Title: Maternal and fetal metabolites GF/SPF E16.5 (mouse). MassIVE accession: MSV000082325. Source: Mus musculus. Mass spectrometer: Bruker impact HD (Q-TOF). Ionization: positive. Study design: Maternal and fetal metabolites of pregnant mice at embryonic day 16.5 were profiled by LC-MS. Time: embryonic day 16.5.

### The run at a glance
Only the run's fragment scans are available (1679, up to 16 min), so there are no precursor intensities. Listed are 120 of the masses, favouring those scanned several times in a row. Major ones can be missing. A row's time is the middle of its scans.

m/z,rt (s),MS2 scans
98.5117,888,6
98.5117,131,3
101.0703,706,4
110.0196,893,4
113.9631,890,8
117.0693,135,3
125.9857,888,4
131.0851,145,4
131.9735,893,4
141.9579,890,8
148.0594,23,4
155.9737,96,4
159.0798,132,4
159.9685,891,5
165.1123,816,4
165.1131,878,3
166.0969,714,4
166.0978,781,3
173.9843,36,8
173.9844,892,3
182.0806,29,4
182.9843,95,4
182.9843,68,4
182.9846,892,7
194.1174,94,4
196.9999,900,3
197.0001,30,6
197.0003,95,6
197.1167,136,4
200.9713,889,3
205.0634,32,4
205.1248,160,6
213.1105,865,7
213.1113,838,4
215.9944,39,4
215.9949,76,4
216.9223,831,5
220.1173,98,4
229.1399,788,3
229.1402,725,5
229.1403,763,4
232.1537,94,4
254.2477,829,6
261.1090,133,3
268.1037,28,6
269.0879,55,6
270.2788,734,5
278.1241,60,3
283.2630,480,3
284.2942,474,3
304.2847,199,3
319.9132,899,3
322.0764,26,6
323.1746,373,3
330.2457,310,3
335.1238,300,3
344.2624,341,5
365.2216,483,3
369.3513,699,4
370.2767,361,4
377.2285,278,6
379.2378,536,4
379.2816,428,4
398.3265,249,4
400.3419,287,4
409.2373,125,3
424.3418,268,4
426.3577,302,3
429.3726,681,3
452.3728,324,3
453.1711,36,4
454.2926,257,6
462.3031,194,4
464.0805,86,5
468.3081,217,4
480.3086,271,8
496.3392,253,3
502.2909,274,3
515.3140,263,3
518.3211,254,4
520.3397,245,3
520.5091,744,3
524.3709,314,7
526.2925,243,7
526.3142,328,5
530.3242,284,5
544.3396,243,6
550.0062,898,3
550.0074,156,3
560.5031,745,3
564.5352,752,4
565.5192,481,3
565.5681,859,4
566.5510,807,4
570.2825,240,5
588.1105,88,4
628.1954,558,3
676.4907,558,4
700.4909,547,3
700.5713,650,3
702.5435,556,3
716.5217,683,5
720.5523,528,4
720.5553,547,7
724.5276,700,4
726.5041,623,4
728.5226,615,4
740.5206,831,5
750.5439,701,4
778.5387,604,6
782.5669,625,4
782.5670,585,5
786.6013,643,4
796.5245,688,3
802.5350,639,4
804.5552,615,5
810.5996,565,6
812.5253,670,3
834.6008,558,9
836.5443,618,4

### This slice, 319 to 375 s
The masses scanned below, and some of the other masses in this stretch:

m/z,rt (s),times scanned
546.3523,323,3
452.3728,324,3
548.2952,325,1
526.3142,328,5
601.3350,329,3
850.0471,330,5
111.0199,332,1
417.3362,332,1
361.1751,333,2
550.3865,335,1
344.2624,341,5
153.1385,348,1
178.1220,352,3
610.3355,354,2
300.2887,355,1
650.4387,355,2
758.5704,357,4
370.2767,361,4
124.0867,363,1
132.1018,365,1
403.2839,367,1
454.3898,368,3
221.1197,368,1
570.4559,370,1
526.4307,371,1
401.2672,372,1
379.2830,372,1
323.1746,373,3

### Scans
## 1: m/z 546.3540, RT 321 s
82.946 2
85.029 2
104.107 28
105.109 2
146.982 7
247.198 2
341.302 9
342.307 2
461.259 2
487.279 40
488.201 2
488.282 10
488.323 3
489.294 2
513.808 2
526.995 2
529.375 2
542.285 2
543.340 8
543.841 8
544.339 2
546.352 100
Neutral losses: C3H9N to 487.279. Tentatively the lipid LPC 18:0 (C26H54NO7P, [M+Na]+). This scan alone may not settle the call.

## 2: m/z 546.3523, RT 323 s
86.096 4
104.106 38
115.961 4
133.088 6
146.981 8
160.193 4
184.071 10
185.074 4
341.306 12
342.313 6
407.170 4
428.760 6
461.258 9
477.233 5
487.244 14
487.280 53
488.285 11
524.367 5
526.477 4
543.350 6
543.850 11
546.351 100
Composition C26H54NNaO7P+; not identified further.

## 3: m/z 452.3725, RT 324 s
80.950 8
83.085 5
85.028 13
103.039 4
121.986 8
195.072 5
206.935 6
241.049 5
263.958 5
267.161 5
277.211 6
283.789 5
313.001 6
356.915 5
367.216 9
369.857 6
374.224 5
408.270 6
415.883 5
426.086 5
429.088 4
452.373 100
Ion formula probably C27H50NO4+.

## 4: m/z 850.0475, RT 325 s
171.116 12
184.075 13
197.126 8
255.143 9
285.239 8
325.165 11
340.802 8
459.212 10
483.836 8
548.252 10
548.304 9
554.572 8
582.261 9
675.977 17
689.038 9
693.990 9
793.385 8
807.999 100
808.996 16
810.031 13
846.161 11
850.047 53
Neutral losses: C3H6 to 807.999. Fragments with one fitting formula: 171.116 C13H15+.

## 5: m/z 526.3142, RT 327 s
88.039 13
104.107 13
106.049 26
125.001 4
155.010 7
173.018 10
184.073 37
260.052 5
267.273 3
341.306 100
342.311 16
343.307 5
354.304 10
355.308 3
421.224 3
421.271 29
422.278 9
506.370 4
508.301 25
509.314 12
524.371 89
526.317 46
Composition C24H49NO9P+; not identified further.

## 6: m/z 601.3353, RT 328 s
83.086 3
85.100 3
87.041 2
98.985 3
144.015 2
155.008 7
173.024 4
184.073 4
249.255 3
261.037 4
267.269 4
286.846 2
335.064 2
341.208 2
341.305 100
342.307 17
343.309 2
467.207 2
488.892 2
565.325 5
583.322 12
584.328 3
Neutral losses: H2O to 583.322. Probably LPI 18:0, C27H53O12P, as [M+H]+.

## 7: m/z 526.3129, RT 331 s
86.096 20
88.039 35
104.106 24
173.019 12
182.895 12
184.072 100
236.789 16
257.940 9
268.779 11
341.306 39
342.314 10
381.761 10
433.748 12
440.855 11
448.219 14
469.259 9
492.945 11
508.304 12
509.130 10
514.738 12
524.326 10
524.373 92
Ion formula probably C24H49NO9P+.

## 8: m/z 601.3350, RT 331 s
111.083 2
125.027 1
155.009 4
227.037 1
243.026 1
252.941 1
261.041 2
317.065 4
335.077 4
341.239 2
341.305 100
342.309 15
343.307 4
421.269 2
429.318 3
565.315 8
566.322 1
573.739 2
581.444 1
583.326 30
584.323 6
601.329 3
Composition C27H54O12P+; not identified further. This scan alone may not settle the call.

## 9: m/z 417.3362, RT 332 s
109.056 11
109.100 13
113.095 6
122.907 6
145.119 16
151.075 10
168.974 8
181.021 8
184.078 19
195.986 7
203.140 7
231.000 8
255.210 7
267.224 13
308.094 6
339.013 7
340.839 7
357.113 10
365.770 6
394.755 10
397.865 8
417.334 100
Ion formula probably C27H45O3+.

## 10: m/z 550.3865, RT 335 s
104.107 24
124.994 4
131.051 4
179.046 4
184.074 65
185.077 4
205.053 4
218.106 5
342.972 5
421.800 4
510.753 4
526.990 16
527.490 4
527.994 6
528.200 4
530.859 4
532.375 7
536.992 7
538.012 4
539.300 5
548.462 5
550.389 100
lysophosphatidylcholine; LPC 20:1; C28H56NO7P; [M+H]+.

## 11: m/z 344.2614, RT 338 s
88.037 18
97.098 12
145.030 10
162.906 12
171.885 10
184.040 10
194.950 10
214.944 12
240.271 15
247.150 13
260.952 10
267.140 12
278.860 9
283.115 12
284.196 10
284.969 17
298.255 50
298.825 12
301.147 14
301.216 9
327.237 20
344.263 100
Neutral losses: CH2O2 to 298.255.

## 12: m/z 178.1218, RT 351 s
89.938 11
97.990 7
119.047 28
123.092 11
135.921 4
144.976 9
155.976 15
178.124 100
Neutral losses: C3H9N to 119.047. Fragments with one fitting formula: 123.092 C7H11N2+.

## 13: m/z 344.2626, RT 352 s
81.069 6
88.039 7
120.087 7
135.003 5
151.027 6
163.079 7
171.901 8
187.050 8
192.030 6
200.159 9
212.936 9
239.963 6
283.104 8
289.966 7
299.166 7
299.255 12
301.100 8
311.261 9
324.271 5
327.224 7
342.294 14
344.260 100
Fragments with one fitting formula: 88.039 C3H6NO2+, 81.069 C6H9+.

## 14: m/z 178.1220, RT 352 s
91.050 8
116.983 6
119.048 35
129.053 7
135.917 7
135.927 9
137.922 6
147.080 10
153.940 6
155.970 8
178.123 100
Neutral losses: CH5N to 147.080, C3H9N to 119.048. Ion formula probably C11H16NO+.

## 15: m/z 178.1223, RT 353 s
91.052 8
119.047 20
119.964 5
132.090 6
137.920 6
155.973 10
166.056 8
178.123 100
Ion formula probably C11H16NO+.

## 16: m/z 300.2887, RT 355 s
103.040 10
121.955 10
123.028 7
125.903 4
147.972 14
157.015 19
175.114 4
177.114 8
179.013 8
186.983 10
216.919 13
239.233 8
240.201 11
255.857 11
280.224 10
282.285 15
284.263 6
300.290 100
Ion formula probably C18H38NO2+. This scan alone may not settle the call.

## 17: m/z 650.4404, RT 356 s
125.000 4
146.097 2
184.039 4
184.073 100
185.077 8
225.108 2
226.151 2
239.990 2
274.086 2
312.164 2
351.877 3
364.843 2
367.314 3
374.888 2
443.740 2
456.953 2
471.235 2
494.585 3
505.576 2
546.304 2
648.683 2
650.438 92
Composition C33H65NO9P+; not identified further. This scan alone may not settle the call.

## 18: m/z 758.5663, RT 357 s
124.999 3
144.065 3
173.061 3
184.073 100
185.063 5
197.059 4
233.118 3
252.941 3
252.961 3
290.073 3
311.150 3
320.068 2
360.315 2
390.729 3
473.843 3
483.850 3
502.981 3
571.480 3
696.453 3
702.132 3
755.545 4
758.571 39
Level 3: PC 34:2 | C42H80NO8P | [M+H]+.

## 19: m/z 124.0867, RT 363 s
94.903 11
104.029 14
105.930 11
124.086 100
Ion formula probably C6H10N3+.

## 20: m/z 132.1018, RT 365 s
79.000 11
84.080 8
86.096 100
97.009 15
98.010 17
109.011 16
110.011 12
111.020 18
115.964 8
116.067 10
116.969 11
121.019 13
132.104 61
Neutral losses: CH2O2 to 86.096. Fragments with one fitting formula: 86.096 C5H12N+, 84.080 C5H10N+. Formula candidates: C6H14NO2+, score 0.21.

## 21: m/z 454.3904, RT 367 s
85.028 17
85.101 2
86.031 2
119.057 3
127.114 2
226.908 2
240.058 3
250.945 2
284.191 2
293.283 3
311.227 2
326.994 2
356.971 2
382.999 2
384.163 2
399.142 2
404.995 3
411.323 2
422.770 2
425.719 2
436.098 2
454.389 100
Ion formula probably C27H52NO4+. This scan alone may not settle the call.

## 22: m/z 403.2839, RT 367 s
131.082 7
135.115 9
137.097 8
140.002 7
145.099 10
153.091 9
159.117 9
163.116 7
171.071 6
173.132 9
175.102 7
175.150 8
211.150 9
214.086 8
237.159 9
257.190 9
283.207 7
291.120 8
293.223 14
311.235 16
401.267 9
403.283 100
Ion formula probably C25H39O4+.

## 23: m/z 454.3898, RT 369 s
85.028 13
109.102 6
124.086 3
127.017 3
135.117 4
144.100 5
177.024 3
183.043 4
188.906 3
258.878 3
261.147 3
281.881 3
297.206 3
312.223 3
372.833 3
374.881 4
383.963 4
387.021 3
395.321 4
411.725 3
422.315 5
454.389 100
Ion formula probably C27H52NO4+. This scan alone may not settle the call.

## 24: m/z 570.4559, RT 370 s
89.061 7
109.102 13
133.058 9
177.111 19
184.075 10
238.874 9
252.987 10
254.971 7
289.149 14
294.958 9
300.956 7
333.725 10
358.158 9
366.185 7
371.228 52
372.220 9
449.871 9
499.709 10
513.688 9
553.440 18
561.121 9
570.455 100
Ion formula probably C29H64NO9+. The call may need more than this one scan.

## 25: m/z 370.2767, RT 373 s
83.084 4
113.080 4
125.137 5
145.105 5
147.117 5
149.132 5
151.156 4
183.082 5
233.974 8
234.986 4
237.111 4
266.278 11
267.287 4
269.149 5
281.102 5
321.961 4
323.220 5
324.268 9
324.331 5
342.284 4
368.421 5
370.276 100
Fragments with one fitting formula: 149.132 C11H17+, 147.117 C11H15+.

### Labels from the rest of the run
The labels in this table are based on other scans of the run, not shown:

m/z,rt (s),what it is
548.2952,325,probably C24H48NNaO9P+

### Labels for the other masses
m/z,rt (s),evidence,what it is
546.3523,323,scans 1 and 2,"tentatively LPC 18:0, C26H54NO7P [M+Na]+"
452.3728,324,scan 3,tentatively C27H50NO4+
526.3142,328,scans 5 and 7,probably C24H49NO9P+
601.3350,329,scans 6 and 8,"likely LPI 18:0, C27H53O12P [M+H]+"
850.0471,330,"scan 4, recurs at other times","not assigned (perhaps background, or a peak's tail)"
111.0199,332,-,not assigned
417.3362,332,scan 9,tentatively C27H45O3+
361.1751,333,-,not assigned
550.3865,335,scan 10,"LPC 20:1, C28H56NO7P [M+H]+"
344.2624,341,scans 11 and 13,not assigned
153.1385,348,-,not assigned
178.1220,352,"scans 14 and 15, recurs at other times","tentatively C11H16NO+ (perhaps background, or a peak's tail)"
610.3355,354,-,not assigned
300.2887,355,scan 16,tentatively C18H38NO2+
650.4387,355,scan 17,probably C33H65NO9P+
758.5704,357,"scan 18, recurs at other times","PC 34:2, C42H80NO8P [M+H]+ (perhaps background, or a peak's tail)"
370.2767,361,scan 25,not assigned
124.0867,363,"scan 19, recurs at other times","tentatively C6H10N3+ (perhaps background, or a peak's tail)"
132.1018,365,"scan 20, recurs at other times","not assigned (perhaps background, or a peak's tail)"
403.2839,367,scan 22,tentatively C25H39O4+
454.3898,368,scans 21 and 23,tentatively C27H52NO4+
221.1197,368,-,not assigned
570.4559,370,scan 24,tentatively C29H64NO9+
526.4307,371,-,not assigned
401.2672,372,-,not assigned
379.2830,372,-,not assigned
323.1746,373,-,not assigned